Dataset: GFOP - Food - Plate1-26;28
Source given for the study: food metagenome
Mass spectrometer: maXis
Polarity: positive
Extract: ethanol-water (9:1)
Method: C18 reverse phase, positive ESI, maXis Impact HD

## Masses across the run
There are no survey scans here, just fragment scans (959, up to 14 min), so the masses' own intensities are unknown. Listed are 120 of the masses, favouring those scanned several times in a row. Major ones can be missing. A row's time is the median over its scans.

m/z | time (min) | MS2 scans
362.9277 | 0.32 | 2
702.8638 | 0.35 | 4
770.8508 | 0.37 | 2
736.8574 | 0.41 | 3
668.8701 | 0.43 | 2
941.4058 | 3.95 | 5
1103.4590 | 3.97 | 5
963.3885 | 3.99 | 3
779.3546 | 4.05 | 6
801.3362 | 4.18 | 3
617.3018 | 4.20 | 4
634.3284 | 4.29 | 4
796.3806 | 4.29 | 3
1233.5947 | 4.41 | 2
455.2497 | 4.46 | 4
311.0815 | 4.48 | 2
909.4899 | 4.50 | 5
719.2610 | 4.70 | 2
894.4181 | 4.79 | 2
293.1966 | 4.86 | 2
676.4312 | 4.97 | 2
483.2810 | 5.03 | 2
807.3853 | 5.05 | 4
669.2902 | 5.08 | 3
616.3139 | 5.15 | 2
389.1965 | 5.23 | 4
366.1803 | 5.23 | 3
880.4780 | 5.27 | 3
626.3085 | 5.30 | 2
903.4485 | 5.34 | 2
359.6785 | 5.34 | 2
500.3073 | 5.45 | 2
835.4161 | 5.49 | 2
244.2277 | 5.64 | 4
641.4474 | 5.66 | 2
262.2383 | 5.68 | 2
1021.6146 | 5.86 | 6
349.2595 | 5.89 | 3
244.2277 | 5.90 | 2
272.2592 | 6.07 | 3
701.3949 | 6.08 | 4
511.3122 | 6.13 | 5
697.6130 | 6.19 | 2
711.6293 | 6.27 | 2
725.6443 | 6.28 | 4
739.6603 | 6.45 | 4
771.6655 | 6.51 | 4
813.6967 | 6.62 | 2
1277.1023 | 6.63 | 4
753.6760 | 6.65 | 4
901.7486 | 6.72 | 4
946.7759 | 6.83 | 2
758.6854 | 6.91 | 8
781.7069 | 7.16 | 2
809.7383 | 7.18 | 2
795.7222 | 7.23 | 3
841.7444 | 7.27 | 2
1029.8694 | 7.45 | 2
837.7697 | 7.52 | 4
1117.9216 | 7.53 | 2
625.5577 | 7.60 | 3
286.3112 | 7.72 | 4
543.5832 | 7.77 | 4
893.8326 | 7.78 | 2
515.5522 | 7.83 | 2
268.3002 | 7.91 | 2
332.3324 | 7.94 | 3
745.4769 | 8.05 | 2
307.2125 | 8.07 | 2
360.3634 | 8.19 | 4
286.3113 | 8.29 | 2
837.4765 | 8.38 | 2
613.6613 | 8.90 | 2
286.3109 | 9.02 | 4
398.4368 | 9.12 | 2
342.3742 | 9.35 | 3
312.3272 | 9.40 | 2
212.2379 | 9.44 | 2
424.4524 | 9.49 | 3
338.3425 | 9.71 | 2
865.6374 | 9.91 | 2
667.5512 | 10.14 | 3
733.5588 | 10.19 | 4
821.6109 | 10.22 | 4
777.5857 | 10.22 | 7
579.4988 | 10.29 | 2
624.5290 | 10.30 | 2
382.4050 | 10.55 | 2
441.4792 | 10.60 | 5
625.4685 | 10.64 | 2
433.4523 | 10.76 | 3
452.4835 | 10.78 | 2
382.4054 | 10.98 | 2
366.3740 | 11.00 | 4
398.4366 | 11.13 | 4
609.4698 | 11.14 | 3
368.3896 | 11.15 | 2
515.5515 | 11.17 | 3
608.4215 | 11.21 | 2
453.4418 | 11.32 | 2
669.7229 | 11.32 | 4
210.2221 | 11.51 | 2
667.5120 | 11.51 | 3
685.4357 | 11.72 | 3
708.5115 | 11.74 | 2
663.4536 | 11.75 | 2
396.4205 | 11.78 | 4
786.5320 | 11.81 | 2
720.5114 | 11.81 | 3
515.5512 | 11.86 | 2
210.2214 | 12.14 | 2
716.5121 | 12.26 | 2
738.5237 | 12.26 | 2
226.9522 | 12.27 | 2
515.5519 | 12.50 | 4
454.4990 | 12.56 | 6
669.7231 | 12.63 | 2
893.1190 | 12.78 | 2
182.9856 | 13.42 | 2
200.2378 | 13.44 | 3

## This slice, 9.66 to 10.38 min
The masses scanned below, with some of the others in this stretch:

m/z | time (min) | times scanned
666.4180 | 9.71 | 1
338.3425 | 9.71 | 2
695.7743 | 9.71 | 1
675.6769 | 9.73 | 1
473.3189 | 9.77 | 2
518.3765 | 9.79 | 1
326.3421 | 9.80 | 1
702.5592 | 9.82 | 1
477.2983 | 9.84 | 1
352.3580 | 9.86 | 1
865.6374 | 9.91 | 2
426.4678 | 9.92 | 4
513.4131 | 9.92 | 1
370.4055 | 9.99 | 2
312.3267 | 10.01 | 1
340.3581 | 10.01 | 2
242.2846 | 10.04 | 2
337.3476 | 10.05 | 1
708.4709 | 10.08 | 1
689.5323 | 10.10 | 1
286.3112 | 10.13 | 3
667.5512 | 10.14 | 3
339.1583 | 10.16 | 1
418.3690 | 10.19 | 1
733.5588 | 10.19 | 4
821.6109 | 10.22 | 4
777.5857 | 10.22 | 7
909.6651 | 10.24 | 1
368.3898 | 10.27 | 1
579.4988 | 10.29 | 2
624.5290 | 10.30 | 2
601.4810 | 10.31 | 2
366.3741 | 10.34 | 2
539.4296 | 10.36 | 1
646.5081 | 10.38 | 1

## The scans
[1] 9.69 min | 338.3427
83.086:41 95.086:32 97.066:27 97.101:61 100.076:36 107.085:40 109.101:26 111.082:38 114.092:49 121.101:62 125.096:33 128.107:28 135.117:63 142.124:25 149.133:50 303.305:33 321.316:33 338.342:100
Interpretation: FA 22:1 amide, C22H43NO, [M+H]+ (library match).
Peak assignments: 338.342 = C22H44NO+ precursor; 321.316 = C22H41O+ loss of NH3; 303.305 = C22H39+ loss of H2O + NH3; 149.133 = C11H17+; 142.124 = C8H16NO+; 135.117 = C10H15+; 128.107 = C7H14NO+; 125.096 = C8H13O+; 121.101 = C9H13+; 114.092 = C6H12NO+; 109.101 = C8H13+; 107.085 = C8H11+; 100.076 = C5H10NO+; 97.101 = C7H13+; 97.066 = C6H9O+; 95.086 = C7H11+; 83.086 = C6H11+

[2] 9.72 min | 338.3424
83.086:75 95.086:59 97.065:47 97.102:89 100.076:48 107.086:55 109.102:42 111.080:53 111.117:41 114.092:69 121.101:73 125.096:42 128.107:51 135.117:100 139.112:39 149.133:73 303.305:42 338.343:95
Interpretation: Ion formula C22H44NO+; adduct and structure open. (p = 1.00).
Peak assignments: 338.343 = C22H44NO+ precursor; 303.305 = C22H39+ loss of H2O + NH3; 149.133 = C11H17+; 139.112 = C9H15O+; 135.117 = C10H15+; 128.107 = C7H14NO+; 125.096 = C8H13O+; 121.101 = C9H13+; 114.092 = C6H12NO+; 111.117 = C8H15+; 111.080 = C7H11O+; 109.102 = C8H13+; 107.086 = C8H11+; 100.076 = C5H10NO+; 97.102 = C7H13+; 97.065 = C6H9O+; 95.086 = C7H11+; 83.086 = C6H11+

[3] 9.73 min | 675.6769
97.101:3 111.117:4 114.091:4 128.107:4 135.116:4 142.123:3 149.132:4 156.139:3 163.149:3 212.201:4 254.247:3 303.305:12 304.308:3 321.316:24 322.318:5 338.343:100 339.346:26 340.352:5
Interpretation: Elutes with scan 1, and the two masses fit one molecule, C22H43NO, as [M+H]+ there and [2M+H]+ here. That would make the ion C44H87N2O2+.
Peak assignments: 338.343 = C22H44NO+; 321.316 = C22H41O+; 303.305 = C22H39+; 149.132 = C11H17+; 135.116 = C10H15+; 111.117 = C8H15+

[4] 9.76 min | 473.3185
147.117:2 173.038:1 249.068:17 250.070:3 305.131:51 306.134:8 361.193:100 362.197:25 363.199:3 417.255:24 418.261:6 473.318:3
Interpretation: C29H46O3P+; most likely C29H45O3P as [M+H]+. No structure assigned. (p = 0.94).
Possible structures for C29H45O3P [M+H]+ (probability): CC(C)(C)c1ccc(OP(C)(=O)Oc2ccc(C(C)(C)C)cc2C(C)(C)C)c(C(C)(C)C)c1 25%; bis(2,4-ditert-butylphenyl) methyl phosphite, COP(Oc1ccc(C(C)(C)C)cc1C(C)(C)C)Oc1ccc(C(C)(C)C)cc1C(C)(C)C 14%; Cc1cc(C(C)(C)C)c(OP(O)Oc2ccc(C(C)(C)C)cc2C(C)(C)C)c(C(C)(C)C)c1 11%; something else 50%
Peak assignments: 473.318 = C29H46O3P+ precursor; 417.255 = C25H38O3P+ loss of C4H8; 361.193 = C21H30O3P+; 305.131 = C17H22O3P+; 249.068 = C13H14O3P+

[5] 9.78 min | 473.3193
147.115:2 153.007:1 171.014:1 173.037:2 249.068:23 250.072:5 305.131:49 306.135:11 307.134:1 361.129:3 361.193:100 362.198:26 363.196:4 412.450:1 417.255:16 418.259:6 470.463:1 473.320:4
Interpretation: C29H46O3P+; most likely C29H45O3P as [M+H]+. No structure assigned. (p = 0.94).
Possible structures for C29H45O3P [M+H]+ (probability): CC(C)(C)c1ccc(OP(C)(=O)Oc2ccc(C(C)(C)C)cc2C(C)(C)C)c(C(C)(C)C)c1 25%; bis(2,4-ditert-butylphenyl) methyl phosphite, COP(Oc1ccc(C(C)(C)C)cc1C(C)(C)C)Oc1ccc(C(C)(C)C)cc1C(C)(C)C 14%; Cc1cc(C(C)(C)C)c(OP(O)Oc2ccc(C(C)(C)C)cc2C(C)(C)C)c(C(C)(C)C)c1 11%; something else 50%
Peak assignments: 473.320 = C29H46O3P+ precursor; 417.255 = C25H38O3P+ loss of C4H8; 361.193 = C21H30O3P+; 305.131 = C17H22O3P+; 249.068 = C13H14O3P+

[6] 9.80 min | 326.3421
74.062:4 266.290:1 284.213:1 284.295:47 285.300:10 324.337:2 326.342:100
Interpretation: Ion formula C21H44NO+; adduct and structure open. (p = 0.98).
Peak assignments: 284.295 = C18H38NO+ loss of C3H6

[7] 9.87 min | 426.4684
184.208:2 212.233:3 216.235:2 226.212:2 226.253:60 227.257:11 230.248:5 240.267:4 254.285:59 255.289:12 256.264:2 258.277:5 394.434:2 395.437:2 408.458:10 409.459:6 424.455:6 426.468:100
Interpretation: Mass differences fit H2O to 408.458. Tentative formulas, best first: C28H60NO+ 0.92. Top candidate: [M+H]+ of C28H59NO. Under C28H60NO+: fragment formulas: 408.458 C28H58N+, 254.285 C17H36N+, 230.248 C14H32NO+, 226.253 C15H32N+. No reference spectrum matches.

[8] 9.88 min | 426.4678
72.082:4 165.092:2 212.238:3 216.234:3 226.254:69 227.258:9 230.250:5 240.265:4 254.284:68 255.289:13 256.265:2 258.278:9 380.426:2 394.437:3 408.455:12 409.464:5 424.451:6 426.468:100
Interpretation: Ion formula C28H60NO+; adduct and structure open. (p = 1.00).
Possible structures for C28H59NO [M+H]+ (probability): N-tetradecyltetradecan-1-amine oxide, CCCCCCCCCCCCCC[NH+]([O-])CCCCCCCCCCCCCC 8%; CCCCCCCCCCCCCC[N+]([O-])(CC)CCCCCCCCCCCC (in silico) 6%; something else 86%
Peak assignments: 426.468 = C28H60NO+ precursor; 254.284 = C17H36N+; 226.254 = C15H32N+; 212.238 = C14H30N+; 72.082 = C4H10N+

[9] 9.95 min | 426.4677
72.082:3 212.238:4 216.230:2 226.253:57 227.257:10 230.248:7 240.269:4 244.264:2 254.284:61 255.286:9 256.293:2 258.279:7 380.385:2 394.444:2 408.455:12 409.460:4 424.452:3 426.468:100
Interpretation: Ion formula C28H60NO+; adduct and structure open. (p = 1.00).
Possible structures for C28H59NO [M+H]+ (probability): N-tetradecyltetradecan-1-amine oxide, CCCCCCCCCCCCCC[NH+]([O-])CCCCCCCCCCCCCC 8%; CCCCCCCCCCCCCC[N+]([O-])(CC)CCCCCCCCCCCC (in silico) 6%; something else 86%
Peak assignments: 426.468 = C28H60NO+ precursor; 408.455 = C28H58N+ loss of H2O; 258.279 = C16H36NO+; 254.284 = C17H36N+; 240.269 = C16H34N+; 230.248 = C14H32NO+; 226.253 = C15H32N+; 212.238 = C14H30N+

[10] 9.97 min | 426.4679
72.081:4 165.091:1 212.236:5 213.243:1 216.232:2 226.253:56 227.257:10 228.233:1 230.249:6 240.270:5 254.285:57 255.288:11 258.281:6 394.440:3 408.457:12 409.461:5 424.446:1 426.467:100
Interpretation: Ion formula C28H60NO+; adduct and structure open. (p = 1.00).
Possible structures for C28H59NO [M+H]+ (probability): N-tetradecyltetradecan-1-amine oxide, CCCCCCCCCCCCCC[NH+]([O-])CCCCCCCCCCCCCC 8%; CCCCCCCCCCCCCC[N+]([O-])(CC)CCCCCCCCCCCC (in silico) 6%; something else 86%
Peak assignments: 426.467 = C28H60NO+ precursor; 408.457 = C28H58N+ loss of H2O; 394.440 = C27H56N+ loss of CH4O; 258.281 = C16H36NO+; 254.285 = C17H36N+; 230.249 = C14H32NO+; 226.253 = C15H32N+; 216.232 = C13H30NO+; 72.081 = C4H10N+

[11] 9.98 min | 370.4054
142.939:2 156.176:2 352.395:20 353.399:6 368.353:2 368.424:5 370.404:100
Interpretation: C24H52NO+; most likely C24H51NO as [M+H]+. No structure assigned. (p = 0.87).
Possible structures for C24H51NO [M+H]+ (probability): CCCCCCCCCCCCCCCCCCCCCNCC(C)O (in silico) 8%; 1-aminotetracosan-2-ol, CCCCCCCCCCCCCCCCCCCCCCC(O)CN 5%; something else 87%
Peak assignments: 370.404 = C24H52NO+ precursor; 352.395 = C24H50N+ loss of H2O

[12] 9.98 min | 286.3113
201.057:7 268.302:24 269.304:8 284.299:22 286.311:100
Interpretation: C18H40NO+; most likely C18H39NO as [M+H]+. No structure assigned.

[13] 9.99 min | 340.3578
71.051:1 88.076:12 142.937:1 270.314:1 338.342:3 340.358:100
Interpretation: C22H46NO+; most likely C22H45NO as [M+H]+. No structure assigned. (p = 0.98).
Possible structures for C22H45NO [M+H]+ (probability): N-octadecylbutanamide, CCCCCCCCCCCCCCCCCCNC(=O)CCC 35%; 4-octadecylmorpholine, CCCCCCCCCCCCCCCCCCN1CCOCC1 4%; Docosanamide, CCCCCCCCCCCCCCCCCCCCCC(N)=O 4%; 2-methyl-N-octadecylpropanamide, CCCCCCCCCCCCCCCCCCNC(=O)C(C)C 3%; something else 54%
Peak assignments: 340.358 = C22H46NO+ precursor; 88.076 = C4H10NO+

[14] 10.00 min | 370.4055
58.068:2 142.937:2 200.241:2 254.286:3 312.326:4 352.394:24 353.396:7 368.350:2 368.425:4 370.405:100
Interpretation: C24H52NO+; most likely C24H51NO as [M+H]+. No structure assigned. (p = 0.86).
Possible structures for C24H51NO [M+H]+ (probability): CCCCCCCCCCCCCCCCCCCCCNCC(C)O (in silico) 8%; 1-aminotetracosan-2-ol, CCCCCCCCCCCCCCCCCCCCCCC(O)CN 5%; something else 87%
Peak assignments: 370.405 = C24H52NO+ precursor; 352.394 = C24H50N+ loss of H2O; 312.326 = C20H42NO+ loss of C4H10

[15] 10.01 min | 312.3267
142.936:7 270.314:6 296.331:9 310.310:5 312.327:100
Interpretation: Ion formula C20H42NO+; adduct and structure open.

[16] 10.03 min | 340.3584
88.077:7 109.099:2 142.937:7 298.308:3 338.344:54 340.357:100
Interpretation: Ion formula C22H46NO+; adduct and structure open.

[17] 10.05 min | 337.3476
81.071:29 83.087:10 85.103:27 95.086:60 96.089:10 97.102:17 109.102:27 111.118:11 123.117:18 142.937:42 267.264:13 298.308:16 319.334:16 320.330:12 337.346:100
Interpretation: Ion formula C23H45O+; adduct and structure open. A better scan would help confirm this. (p = 0.97).
Peak assignments: 337.346 = C23H45O+ precursor; 123.117 = C9H15+; 111.118 = C8H15+; 109.102 = C8H13+; 97.102 = C7H13+; 95.086 = C7H11+; 83.087 = C6H11+; 81.071 = C6H9+

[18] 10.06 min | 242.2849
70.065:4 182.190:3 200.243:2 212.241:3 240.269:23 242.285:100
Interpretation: Ion formula C16H36N+; adduct and structure open.

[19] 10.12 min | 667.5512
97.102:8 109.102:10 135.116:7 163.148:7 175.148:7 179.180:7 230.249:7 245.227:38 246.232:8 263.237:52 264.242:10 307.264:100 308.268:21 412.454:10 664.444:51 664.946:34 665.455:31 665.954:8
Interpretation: Small ions: 163.148 C12H19+, 97.102 C7H13+. Formula: undetermined. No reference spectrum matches.

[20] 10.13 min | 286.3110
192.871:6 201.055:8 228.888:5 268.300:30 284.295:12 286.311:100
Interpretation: Probably SPB 18:0;O, C18H39NO, as [M+H]+.

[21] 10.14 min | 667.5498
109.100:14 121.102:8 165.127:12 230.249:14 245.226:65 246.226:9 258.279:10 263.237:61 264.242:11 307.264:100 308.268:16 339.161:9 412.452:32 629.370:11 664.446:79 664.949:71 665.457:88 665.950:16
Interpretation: Small ions: 121.102 C9H13+. Formula: undetermined. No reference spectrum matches.

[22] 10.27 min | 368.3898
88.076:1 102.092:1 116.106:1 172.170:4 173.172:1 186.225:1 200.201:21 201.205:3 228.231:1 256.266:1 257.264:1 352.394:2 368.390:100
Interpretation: C24H50NO+; most likely C24H49NO as [M+H]+. No structure assigned. (p = 0.93).
Peak assignments: 368.390 = C24H50NO+ precursor; 200.201 = C12H26NO+; 172.170 = C10H22NO+; 102.092 = C5H12NO+; 88.076 = C4H10NO+

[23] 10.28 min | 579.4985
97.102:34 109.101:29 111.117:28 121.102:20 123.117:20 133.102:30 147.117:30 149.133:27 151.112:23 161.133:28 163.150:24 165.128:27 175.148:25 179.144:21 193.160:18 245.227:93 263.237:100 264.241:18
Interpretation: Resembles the [M+H]+ spectrum of *OC(CC=CCCCCCCCC(=O)O)CCCCCC with * = one 16:1 acyl chain (m/z 535.4721); the precursor differs by +C2H4O. Likely C36H66O5, observed as [M+H]+. The formula is firmer than the structure.
Peak assignments: 263.237 = C18H31O+; 245.227 = C18H29+; 193.160 = C13H21O+; 179.144 = C12H19O+; 175.148 = C13H19+; 165.128 = C11H17O+; 161.133 = C12H17+; 151.112 = C10H15O+; 149.133 = C11H17+; 147.117 = C11H15+

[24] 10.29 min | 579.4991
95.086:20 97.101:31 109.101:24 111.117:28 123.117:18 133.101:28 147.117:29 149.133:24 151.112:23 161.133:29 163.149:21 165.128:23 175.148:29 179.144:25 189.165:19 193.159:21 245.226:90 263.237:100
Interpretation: Tentative composition C36H67O5+. (p = 0.52).
Peak assignments: 263.237 = C18H31O+; 245.226 = C18H29+; 193.159 = C13H21O+; 189.165 = C14H21+; 179.144 = C12H19O+; 175.148 = C13H19+; 165.128 = C11H17O+; 163.149 = C12H19+; 161.133 = C12H17+; 151.112 = C10H15O+; 149.133 = C11H17+; 147.117 = C11H15+; 133.101 = C10H13+; 123.117 = C9H15+; 111.117 = C8H15+; 109.101 = C8H13+; 97.101 = C7H13+; 95.086 = C7H11+

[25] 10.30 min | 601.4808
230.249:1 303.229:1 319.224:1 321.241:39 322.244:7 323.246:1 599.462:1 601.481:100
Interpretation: Elutes with scan 23, and the two masses fit one molecule, C36H66O5, as [M+H]+ there and [M+Na]+ here. That would make the ion C36H66NaO5+.
Possible structures for C36H66O5 [M+Na]+ (probability): CCCCCCC(O)CC=CCCCCCCCC(=O)OC(=O)CCCCCCCC=CCC(O)CCCCCC 7%; 12-[(12R)-12-hydroxyoctadec-9-enoyl]oxyoctadec-2-enoic acid, CCCCCCC(O)CC=CCCCCCCCC(=O)OC(CCCCCC)CCCCCCCCC=CC(=O)O 6%; something else 87%
Peak assignments: 601.481 = C36H66NaO5+ precursor; 321.241 = C18H34NaO3+

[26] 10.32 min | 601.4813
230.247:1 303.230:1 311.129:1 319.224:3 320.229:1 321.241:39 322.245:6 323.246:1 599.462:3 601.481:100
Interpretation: Comes out with scan 23, and together they fit one molecule, C36H66O5, as [M+H]+ there and [M+Na]+ here. That would make the ion C36H66NaO5+.
Possible structures for C36H66O5 [M+Na]+ (probability): CCCCCCC(O)CC=CCCCCCCCC(=O)OC(=O)CCCCCCCC=CCC(O)CCCCCC 7%; 12-[(12R)-12-hydroxyoctadec-9-enoyl]oxyoctadec-2-enoic acid, CCCCCCC(O)CC=CCCCCCCCC(=O)OC(CCCCCC)CCCCCCCCC=CC(=O)O 6%; something else 87%
Peak assignments: 601.481 = C36H66NaO5+ precursor; 321.241 = C18H34NaO3+; 319.224 = C18H32NaO3+

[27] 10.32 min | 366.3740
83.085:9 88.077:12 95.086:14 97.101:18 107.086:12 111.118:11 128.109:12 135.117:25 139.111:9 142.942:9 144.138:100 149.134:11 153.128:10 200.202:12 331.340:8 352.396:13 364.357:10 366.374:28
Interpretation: Probably FA 24:1 amide, C24H47NO, as [M+H]+. (p = 0.75).
Peak assignments: 366.374 = C24H48NO+ precursor; 200.202 = C12H26NO+; 153.128 = C10H17O+; 144.138 = C8H18NO+; 135.117 = C10H15+; 107.086 = C8H11+; 97.101 = C7H13+; 95.086 = C7H11+; 83.085 = C6H11+

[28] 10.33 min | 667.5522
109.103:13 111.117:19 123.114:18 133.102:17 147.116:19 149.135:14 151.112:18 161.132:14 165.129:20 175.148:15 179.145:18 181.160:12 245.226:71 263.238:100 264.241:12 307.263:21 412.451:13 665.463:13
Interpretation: Tentative composition C40H75O7+. (p = 0.59).
Possible structures for C40H74O7 [M+H]+ (probability): CCCCCCC(O)CC=CCCCCCCCC(=O)OCCOCCOC(=O)CCCCCCCC=CCC(O)CCCCCC 21%; CCCCCCCC(CC=CCCCCCCCC(=O)OCCCOC(=O)CCCCCCCC=CCC(O)CCCCCC)OO 11%; something else 68%
Peak assignments: 307.263 = C20H35O2+; 263.238 = C18H31O+; 245.226 = C18H29+; 175.148 = C13H19+; 151.112 = C10H15O+; 133.102 = C10H13+; 111.117 = C8H15+

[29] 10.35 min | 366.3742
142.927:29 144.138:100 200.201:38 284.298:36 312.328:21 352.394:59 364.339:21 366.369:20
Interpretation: Tentative composition C24H48NO+. (p = 0.76).
Peak assignments: 312.328 = C20H42NO+ loss of C4H6; 200.201 = C12H26NO+; 144.138 = C8H18NO+

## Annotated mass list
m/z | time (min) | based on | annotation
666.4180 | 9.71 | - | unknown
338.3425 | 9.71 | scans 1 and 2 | putatively FA 22:1 amide, C22H43NO [M+H]+, usually a lab contaminant
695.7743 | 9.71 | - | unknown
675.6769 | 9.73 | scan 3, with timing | probably [2M+H]+ of the molecule that gives 338.3425 (putatively FA 22:1 amide), usually a lab contaminant
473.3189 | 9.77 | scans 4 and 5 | probably C29H45O3P [M+H]+
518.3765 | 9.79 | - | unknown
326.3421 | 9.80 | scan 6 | C21H44NO+
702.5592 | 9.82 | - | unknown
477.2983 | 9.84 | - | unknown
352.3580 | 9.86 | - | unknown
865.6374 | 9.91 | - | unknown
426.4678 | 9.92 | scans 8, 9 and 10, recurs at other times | C28H60NO+ (perhaps background, or a peak's tail)
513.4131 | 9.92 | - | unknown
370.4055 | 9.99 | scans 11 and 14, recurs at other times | probably C24H51NO [M+H]+ (perhaps background, or a peak's tail)
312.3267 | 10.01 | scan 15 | probably C20H42NO+
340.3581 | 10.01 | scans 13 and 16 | probably C22H45NO [M+H]+
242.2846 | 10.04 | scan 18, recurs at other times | probably C16H36N+ (perhaps background, or a peak's tail)
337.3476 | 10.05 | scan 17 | probably C23H45O+
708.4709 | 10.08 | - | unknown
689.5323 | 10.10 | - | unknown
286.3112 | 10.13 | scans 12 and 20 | likely SPB 18:0;O, C18H39NO [M+H]+
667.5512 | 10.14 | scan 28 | tentatively C40H75O7+
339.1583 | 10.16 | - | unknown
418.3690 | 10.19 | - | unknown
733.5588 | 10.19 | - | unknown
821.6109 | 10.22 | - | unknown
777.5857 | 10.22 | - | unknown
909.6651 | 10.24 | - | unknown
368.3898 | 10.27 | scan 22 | probably C24H49NO [M+H]+
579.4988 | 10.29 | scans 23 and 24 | probably C36H66O5 [M+H]+
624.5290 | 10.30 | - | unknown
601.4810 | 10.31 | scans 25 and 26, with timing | probably [M+Na]+ of the molecule that gives 579.4988 (C36H66O5)
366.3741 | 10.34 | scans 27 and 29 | likely FA 24:1 amide, C24H47NO [M+H]+, usually a lab contaminant
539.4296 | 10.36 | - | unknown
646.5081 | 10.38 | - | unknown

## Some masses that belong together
- At 9.71 min, 2 masses probably come from one molecule, putatively FA 22:1 amide (C22H43NO), usually a lab contaminant: 338.3425 [M+H]+ and 675.6769 [2M+H]+.
- At 10.29 min, 2 masses probably come from one molecule, C36H66O5: 579.4988 [M+H]+ and 601.4810 [M+Na]+.